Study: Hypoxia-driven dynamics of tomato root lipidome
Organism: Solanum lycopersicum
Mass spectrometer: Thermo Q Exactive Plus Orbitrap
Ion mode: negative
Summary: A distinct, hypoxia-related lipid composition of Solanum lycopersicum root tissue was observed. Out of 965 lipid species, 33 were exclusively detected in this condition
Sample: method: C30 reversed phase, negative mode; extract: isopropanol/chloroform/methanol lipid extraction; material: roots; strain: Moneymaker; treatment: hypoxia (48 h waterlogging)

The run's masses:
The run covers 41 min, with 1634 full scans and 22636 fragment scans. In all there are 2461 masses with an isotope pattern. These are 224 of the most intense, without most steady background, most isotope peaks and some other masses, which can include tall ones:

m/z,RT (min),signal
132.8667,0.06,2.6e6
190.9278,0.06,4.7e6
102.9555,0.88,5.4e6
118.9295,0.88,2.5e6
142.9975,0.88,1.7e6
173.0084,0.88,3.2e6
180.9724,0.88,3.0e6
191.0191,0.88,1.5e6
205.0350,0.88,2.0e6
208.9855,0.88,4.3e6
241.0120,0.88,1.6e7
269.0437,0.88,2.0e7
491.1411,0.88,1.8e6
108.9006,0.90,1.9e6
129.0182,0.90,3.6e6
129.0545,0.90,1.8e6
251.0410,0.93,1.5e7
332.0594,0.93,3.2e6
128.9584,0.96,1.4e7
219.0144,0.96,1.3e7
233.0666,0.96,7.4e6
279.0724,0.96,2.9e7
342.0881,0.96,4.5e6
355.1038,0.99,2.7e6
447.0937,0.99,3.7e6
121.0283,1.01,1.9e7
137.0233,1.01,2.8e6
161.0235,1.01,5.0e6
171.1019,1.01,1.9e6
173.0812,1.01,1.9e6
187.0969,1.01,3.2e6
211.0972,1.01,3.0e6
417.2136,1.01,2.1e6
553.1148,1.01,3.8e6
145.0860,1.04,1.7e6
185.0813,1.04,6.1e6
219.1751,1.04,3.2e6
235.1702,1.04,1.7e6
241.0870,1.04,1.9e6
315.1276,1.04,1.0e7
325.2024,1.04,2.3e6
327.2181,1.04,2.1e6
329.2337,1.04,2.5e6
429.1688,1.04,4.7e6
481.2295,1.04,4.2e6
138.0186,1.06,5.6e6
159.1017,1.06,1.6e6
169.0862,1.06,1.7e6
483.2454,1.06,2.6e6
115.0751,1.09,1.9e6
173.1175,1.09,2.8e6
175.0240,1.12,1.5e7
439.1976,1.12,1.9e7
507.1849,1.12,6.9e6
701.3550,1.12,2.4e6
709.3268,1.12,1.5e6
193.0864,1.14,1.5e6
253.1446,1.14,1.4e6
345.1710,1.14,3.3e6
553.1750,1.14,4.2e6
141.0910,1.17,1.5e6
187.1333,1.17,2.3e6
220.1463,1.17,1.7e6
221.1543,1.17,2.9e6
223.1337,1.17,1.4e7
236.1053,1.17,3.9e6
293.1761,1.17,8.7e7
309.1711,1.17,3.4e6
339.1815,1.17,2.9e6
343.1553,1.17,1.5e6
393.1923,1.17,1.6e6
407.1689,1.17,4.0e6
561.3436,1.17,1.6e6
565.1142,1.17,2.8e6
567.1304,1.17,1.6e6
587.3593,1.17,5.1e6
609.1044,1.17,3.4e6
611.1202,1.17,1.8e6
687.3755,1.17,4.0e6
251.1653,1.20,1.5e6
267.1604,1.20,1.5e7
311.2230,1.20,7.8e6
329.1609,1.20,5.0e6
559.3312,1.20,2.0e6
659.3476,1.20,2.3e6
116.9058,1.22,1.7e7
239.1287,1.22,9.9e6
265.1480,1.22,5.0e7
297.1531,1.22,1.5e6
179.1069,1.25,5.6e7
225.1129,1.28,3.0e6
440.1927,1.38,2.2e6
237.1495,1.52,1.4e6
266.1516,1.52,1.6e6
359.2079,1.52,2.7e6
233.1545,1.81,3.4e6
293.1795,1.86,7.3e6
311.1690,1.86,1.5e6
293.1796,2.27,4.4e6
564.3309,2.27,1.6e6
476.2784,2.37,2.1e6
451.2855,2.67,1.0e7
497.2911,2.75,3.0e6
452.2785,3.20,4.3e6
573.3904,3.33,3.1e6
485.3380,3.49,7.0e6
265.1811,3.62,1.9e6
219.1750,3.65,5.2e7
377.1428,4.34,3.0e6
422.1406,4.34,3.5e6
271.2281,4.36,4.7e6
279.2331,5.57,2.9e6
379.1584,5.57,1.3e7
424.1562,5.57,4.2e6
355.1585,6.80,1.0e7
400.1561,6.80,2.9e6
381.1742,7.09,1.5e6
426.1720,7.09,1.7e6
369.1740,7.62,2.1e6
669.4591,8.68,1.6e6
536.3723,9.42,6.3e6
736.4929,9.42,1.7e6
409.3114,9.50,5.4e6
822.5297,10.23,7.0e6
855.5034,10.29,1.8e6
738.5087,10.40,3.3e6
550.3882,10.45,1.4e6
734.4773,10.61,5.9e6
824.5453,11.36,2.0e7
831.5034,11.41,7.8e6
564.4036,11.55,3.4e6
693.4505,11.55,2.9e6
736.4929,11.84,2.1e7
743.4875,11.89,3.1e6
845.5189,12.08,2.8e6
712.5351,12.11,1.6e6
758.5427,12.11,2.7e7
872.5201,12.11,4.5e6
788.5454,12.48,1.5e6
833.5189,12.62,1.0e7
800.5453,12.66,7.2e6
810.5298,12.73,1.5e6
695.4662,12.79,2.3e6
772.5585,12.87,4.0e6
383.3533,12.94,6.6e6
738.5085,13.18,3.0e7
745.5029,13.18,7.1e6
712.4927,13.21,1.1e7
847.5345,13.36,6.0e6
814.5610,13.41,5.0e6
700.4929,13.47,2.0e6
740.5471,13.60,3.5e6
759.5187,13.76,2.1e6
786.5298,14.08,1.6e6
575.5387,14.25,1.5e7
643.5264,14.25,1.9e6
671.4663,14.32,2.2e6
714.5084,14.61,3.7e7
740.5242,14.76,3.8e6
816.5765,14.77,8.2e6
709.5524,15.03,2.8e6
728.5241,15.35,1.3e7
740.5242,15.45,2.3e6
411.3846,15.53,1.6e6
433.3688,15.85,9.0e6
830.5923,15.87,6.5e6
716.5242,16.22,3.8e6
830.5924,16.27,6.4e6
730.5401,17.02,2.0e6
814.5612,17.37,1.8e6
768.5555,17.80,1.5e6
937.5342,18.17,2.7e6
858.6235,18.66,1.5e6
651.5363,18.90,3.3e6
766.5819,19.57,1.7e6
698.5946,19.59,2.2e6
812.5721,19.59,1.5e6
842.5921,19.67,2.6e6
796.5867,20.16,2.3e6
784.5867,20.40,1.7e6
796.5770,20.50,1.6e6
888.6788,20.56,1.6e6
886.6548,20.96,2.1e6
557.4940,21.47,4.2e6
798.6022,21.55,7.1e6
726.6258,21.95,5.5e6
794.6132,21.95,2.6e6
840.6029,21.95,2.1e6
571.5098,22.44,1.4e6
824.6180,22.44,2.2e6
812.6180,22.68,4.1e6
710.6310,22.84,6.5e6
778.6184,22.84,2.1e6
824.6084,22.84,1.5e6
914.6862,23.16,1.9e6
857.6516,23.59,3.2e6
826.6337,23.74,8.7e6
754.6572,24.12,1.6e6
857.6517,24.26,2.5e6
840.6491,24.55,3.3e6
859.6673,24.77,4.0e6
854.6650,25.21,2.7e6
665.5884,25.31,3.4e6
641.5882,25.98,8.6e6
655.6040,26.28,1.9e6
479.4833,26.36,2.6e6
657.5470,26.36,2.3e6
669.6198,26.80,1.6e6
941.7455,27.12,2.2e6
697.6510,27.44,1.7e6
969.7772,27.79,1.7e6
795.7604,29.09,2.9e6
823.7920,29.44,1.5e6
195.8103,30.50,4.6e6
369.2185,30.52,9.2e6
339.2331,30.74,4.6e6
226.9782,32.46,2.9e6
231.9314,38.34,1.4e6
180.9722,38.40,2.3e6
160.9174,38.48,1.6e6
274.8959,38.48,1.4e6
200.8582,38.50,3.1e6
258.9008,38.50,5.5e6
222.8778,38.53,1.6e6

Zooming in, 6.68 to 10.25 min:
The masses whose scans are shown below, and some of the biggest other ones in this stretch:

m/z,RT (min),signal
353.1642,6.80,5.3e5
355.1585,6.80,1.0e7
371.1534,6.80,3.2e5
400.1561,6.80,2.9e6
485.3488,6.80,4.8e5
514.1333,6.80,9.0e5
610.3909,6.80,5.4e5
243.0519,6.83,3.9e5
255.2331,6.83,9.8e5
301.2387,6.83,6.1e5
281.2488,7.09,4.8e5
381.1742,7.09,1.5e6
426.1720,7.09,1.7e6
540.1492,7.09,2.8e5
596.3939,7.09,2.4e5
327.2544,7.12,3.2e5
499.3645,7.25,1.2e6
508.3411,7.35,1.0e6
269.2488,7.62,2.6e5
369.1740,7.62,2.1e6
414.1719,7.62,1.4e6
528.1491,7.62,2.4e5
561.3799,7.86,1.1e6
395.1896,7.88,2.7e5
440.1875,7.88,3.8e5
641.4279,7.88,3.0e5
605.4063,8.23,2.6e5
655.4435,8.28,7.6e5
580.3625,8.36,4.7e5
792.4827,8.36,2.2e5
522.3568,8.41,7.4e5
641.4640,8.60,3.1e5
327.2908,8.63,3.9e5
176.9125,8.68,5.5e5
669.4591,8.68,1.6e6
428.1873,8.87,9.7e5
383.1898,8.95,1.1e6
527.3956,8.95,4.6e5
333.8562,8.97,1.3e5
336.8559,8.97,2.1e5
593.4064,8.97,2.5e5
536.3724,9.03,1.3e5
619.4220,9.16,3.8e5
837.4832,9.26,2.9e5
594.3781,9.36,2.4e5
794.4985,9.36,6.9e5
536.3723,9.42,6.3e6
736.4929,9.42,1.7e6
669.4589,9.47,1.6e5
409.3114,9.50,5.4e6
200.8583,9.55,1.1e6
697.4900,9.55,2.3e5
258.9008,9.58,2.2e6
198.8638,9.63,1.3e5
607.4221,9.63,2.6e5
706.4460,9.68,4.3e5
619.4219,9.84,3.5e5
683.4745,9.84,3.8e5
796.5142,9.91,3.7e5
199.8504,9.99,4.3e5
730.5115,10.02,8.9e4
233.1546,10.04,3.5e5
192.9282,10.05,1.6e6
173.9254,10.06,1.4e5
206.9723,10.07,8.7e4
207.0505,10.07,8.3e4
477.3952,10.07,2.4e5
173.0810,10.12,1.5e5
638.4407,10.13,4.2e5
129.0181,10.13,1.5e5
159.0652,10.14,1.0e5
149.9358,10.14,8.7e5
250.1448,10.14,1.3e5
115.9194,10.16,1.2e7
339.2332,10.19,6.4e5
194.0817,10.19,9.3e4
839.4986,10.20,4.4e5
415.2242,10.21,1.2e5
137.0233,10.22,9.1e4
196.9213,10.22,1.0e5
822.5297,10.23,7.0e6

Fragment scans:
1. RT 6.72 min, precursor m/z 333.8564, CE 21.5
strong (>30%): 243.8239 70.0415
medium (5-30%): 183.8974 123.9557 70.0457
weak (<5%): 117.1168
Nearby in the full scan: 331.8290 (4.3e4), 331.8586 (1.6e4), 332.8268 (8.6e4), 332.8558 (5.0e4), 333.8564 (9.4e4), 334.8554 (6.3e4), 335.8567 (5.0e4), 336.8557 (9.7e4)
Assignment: Likely inorganic or metal-containing ion. (p = 0.80)

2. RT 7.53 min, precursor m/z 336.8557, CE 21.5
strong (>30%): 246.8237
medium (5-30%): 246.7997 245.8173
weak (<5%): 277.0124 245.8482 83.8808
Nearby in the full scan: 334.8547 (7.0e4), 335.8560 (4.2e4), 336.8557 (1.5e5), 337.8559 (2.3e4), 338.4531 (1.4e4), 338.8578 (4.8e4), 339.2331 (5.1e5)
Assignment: Likely inorganic or metal-containing ion. A better scan would help confirm this. (p = 0.78)

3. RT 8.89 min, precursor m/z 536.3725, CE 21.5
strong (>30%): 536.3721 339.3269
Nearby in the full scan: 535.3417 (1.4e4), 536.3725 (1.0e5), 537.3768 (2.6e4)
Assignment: Lipid: LPE 22:0 (C27H56NO7P, [M-H]-).
Peaks:
  339.3269 C22H43O2- (loss of C5H12NO5P)
  536.3721 C27H55NO7P- (precursor)

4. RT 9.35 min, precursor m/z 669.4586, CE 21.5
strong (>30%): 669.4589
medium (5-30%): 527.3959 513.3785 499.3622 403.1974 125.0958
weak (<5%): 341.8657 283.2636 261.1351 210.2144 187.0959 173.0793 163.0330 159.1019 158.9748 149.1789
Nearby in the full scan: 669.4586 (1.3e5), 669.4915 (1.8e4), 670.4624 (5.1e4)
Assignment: Best ion formula, uncertain: C37H65O10-.

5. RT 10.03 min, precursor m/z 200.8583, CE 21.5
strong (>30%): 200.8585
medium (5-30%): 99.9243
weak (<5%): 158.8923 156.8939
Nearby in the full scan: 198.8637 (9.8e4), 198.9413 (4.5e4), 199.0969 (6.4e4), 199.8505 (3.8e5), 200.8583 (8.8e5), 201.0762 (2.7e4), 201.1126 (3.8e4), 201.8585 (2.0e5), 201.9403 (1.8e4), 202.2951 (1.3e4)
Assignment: Likely inorganic or metal-containing ion. (p = 0.80)

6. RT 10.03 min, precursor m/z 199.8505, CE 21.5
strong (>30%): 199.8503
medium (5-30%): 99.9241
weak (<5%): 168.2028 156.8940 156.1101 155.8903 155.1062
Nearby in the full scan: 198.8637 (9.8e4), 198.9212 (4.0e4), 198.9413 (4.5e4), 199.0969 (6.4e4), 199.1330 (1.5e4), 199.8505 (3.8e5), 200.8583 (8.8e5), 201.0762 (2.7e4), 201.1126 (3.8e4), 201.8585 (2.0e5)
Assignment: Likely inorganic or metal-containing ion. (p = 0.80)

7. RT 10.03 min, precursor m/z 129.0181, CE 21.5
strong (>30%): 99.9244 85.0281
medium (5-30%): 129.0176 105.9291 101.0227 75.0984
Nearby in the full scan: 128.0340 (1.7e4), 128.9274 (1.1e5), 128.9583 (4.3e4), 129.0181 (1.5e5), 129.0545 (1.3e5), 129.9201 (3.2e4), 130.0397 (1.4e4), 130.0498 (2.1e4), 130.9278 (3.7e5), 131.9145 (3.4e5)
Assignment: Likely inorganic or metal-containing ion. A better scan would help confirm this. (p = 0.78) The spectrum may be mixed.

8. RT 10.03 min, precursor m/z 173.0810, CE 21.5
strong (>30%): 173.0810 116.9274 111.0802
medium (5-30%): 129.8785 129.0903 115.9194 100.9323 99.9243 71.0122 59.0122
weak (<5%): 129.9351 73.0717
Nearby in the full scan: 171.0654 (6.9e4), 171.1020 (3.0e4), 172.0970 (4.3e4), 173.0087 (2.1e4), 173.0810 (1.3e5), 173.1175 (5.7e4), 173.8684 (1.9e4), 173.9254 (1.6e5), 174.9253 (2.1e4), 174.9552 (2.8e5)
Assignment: Likely inorganic or metal-containing ion. A better scan would help confirm this. (p = 0.78)

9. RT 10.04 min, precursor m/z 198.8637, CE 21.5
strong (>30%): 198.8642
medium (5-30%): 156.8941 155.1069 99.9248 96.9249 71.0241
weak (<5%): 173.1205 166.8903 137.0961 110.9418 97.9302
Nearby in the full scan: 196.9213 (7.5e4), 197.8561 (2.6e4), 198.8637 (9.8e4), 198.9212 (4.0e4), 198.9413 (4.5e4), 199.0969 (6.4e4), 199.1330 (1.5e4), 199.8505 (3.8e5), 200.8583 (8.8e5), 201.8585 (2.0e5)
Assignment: Likely inorganic or metal-containing ion. (p = 0.80) The spectrum may be mixed.

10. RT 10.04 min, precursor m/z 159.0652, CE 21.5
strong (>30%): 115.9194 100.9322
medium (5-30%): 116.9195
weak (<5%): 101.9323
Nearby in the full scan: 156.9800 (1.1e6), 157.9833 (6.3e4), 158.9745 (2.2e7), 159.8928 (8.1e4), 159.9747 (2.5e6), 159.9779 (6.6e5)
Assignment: Likely inorganic or metal-containing ion. (p = 0.80) The spectrum may be mixed.

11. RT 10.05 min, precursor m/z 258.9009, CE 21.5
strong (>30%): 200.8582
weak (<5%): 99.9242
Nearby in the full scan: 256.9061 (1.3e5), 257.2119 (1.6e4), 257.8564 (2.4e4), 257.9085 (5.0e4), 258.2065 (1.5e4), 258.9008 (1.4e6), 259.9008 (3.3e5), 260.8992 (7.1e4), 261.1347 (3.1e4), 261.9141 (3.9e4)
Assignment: Likely inorganic or metal-containing ion. A better scan would help confirm this. (p = 0.78)

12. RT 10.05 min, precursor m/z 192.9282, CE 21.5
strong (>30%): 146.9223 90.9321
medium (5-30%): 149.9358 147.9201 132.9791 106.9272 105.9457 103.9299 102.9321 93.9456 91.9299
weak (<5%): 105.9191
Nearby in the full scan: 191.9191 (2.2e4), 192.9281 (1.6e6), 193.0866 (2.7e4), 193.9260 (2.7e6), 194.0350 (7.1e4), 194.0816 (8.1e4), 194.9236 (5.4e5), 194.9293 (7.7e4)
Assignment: Likely inorganic or metal-containing ion. (p = 0.80)

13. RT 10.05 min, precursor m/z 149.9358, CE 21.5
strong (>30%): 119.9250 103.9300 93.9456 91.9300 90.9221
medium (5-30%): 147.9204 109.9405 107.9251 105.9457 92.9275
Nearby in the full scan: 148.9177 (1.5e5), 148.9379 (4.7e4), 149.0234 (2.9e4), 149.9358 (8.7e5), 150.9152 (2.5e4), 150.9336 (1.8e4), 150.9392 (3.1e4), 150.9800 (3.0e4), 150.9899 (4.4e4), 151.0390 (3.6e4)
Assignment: Likely inorganic or metal-containing ion. (p = 0.80)

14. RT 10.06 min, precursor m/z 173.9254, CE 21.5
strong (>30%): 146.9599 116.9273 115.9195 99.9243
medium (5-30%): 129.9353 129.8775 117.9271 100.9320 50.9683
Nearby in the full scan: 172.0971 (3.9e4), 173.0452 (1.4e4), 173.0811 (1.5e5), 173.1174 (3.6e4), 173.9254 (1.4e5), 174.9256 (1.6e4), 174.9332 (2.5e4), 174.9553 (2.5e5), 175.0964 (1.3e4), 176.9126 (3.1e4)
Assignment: Likely inorganic or metal-containing ion. (p = 0.80)

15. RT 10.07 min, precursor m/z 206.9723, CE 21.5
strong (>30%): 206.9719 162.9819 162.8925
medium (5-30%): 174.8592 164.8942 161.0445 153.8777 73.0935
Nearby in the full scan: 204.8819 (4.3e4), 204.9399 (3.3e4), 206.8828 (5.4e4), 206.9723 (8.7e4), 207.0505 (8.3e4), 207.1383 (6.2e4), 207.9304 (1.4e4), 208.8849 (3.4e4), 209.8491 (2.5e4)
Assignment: Likely inorganic or metal-containing ion. (p = 0.80) The spectrum may be mixed.

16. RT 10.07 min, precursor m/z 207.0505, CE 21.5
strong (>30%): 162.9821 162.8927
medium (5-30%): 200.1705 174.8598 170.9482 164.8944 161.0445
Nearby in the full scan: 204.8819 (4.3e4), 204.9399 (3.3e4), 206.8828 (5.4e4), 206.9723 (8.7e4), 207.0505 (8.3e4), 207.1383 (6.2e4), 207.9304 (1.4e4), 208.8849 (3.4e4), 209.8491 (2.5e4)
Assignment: Likely inorganic or metal-containing ion. (p = 0.80) The spectrum may be mixed.

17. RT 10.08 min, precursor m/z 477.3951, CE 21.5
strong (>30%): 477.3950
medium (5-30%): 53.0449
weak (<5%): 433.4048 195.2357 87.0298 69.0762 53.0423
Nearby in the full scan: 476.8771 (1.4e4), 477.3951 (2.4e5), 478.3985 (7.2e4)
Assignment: Best ion formula, uncertain: C30H53O4-.

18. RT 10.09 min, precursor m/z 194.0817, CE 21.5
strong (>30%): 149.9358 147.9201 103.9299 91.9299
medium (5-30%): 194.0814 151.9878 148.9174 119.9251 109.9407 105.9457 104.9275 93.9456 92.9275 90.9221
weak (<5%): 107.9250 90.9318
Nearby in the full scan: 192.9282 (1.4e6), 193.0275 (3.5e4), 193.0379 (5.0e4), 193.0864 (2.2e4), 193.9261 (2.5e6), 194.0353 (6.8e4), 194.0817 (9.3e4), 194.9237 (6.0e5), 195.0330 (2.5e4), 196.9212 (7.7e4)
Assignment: Likely inorganic or metal-containing ion. (p = 0.80) The spectrum may be mixed.

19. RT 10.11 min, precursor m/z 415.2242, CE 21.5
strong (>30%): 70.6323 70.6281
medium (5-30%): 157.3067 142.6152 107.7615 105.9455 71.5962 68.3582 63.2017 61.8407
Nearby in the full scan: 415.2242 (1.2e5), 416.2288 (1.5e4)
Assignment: Best ion formula, uncertain: C23H31N2O5-. This ion alone may not settle the call. Some main peaks are unassigned, so the spectrum may be mixed.

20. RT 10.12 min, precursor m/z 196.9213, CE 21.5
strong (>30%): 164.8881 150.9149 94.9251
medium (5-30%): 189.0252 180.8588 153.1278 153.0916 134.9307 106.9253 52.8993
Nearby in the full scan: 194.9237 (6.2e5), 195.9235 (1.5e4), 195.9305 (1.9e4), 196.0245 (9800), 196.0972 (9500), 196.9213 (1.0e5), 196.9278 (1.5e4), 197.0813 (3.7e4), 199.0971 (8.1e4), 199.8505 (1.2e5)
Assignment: Likely inorganic or metal-containing ion. (p = 0.80)

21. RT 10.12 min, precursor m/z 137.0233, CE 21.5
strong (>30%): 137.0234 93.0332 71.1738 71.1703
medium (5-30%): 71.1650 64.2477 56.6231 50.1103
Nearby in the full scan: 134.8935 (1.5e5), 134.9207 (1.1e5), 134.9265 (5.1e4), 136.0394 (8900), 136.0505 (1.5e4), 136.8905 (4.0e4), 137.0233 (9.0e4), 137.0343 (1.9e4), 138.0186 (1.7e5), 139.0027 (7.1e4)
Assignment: Likely inorganic or metal-containing ion. A better scan would help confirm this. (p = 0.78)

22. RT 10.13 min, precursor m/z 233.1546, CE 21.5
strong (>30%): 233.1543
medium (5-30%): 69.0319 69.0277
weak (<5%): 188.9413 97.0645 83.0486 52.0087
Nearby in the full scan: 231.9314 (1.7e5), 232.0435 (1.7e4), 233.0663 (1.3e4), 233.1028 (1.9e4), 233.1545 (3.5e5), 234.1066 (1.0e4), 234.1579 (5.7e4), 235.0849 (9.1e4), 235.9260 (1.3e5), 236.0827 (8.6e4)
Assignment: Best ion formula, uncertain: C15H21O2-. This ion alone may not settle the call.

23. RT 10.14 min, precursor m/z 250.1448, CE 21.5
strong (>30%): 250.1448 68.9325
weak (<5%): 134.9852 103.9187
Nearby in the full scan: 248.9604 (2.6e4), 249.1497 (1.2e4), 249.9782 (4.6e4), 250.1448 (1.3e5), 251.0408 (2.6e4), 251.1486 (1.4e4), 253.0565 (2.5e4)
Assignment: Likely inorganic or metal-containing ion. A better scan would help confirm this. (p = 0.78)

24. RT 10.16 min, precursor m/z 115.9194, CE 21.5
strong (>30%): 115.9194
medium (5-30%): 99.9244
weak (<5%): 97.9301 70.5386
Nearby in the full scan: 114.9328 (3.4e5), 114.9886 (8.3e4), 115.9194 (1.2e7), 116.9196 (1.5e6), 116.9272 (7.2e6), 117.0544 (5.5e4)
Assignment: Likely inorganic or metal-containing ion. A better scan would help confirm this. (p = 0.78)

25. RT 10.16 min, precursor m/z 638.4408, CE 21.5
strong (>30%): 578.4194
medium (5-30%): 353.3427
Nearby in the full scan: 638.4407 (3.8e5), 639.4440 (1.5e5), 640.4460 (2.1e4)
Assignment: Composition C32H65NO9P-; not identified further. (p = 1.00). Likely class: Glycerophospholipids.
Peaks:
  353.3427 C23H45O2-
  578.4194 C30H61NO7P- (loss of C2H4O2)

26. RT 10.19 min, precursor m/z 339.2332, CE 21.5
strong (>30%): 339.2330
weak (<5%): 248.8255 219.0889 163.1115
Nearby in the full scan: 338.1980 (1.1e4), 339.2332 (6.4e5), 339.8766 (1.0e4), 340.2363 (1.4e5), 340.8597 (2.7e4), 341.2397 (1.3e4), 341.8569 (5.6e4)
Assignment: Best ion formula, uncertain: C23H31O2-.

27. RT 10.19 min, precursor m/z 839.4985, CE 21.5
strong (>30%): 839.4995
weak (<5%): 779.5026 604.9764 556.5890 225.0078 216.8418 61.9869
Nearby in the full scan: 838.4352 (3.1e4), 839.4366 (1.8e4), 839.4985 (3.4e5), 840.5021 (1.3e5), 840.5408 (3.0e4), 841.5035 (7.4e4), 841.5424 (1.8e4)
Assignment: [M-H]- of SQDG 36:5, C45H76O12S (rule-based lipid annotation). Only the total of carbons and double bonds is known.
Peaks:
  225.0078 C6H9O7S-
  839.4995 C45H75O12S- (precursor)

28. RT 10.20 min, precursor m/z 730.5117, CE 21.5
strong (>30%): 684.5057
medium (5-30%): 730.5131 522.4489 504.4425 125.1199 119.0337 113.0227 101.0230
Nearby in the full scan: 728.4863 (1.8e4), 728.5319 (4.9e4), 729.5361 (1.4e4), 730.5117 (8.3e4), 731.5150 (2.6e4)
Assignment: Composition C39H72NO11-; not identified further. (p = 0.96). Likely class: Sphingolipids.
Peaks:
  504.4425 C32H58NO3-
  684.5057 C38H70NO9- (loss of CH2O2)
  730.5131 C39H72NO11- (precursor)

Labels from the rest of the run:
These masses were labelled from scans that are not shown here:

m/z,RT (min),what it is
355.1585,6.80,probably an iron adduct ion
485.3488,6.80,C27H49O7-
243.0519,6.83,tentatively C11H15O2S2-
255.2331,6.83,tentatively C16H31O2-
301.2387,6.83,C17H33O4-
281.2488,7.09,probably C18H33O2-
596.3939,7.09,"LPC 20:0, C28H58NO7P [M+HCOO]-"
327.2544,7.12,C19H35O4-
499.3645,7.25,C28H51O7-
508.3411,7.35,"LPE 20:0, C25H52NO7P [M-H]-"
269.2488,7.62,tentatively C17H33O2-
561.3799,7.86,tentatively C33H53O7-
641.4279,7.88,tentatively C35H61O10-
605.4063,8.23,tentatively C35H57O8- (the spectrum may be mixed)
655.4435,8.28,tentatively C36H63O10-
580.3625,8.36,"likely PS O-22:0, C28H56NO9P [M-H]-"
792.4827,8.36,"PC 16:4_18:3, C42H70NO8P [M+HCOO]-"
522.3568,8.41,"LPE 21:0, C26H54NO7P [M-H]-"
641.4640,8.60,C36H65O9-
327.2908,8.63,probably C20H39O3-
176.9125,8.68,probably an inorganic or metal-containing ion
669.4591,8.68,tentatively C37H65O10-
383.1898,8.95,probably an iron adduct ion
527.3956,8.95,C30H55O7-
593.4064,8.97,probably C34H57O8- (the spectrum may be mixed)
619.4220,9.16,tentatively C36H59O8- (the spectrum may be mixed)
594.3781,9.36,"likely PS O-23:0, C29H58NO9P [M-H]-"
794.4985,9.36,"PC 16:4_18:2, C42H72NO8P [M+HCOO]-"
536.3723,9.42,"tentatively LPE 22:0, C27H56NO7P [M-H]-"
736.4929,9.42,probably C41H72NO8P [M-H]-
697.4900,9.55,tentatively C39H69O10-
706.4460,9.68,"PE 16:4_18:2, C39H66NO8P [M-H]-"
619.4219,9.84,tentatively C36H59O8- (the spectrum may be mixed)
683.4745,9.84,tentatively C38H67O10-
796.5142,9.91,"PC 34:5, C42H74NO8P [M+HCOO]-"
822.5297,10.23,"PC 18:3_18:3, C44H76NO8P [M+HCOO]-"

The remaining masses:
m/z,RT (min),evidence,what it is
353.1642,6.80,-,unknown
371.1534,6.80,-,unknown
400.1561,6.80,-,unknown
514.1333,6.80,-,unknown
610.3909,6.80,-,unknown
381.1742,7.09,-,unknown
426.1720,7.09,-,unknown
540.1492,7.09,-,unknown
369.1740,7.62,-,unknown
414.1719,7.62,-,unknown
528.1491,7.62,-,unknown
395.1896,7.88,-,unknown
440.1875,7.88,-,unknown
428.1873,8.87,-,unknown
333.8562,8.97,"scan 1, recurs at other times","probably an inorganic or metal-containing ion (perhaps background, or a peak's tail)"
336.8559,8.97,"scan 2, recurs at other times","probably an inorganic or metal-containing ion (perhaps background, or a peak's tail)"
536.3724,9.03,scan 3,"LPE 22:0, C27H56NO7P [M-H]-"
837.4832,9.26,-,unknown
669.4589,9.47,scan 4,tentatively C37H65O10-
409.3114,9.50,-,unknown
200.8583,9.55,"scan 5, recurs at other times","probably an inorganic or metal-containing ion (perhaps background, or a peak's tail)"
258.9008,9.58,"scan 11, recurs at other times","probably an inorganic or metal-containing ion (perhaps background, or a peak's tail)"
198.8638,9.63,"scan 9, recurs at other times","probably an inorganic or metal-containing ion (perhaps background, or a peak's tail)"
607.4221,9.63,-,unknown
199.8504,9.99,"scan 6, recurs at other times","probably an inorganic or metal-containing ion (perhaps background, or a peak's tail)"
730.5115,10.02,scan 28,C39H72NO11-
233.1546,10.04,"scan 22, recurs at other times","tentatively C15H21O2- (perhaps background, or a peak's tail)"
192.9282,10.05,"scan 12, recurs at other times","probably an inorganic or metal-containing ion (perhaps background, or a peak's tail)"
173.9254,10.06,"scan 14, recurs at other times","probably an inorganic or metal-containing ion (perhaps background, or a peak's tail)"
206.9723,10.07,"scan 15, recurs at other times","probably an inorganic or metal-containing ion (perhaps background, or a peak's tail)"
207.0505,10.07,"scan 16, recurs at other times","probably an inorganic or metal-containing ion (perhaps background, or a peak's tail)"
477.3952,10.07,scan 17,tentatively C30H53O4-
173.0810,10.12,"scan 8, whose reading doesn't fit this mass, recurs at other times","unknown (perhaps background, or a peak's tail)"
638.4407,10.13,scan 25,C32H65NO9P-
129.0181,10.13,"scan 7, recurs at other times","probably an inorganic or metal-containing ion (perhaps background, or a peak's tail)"
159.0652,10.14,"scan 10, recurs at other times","probably an inorganic or metal-containing ion (perhaps background, or a peak's tail)"
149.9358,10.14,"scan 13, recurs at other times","probably an inorganic or metal-containing ion (perhaps background, or a peak's tail)"
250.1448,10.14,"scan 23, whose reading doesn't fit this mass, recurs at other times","unknown (perhaps background, or a peak's tail)"
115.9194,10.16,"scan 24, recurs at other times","probably an inorganic or metal-containing ion (perhaps background, or a peak's tail)"
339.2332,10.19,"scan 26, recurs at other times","tentatively C23H31O2- (perhaps background, or a peak's tail)"
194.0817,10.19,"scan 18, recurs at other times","probably an inorganic or metal-containing ion (perhaps background, or a peak's tail)"
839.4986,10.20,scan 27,"SQDG 36:5, C45H76O12S [M-H]-"
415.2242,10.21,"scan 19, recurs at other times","tentatively C23H31N2O5- (the spectrum may be mixed) (perhaps background, or a peak's tail)"
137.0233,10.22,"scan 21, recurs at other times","probably an inorganic or metal-containing ion (perhaps background, or a peak's tail)"
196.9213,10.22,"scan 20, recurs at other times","probably an inorganic or metal-containing ion (perhaps background, or a peak's tail)"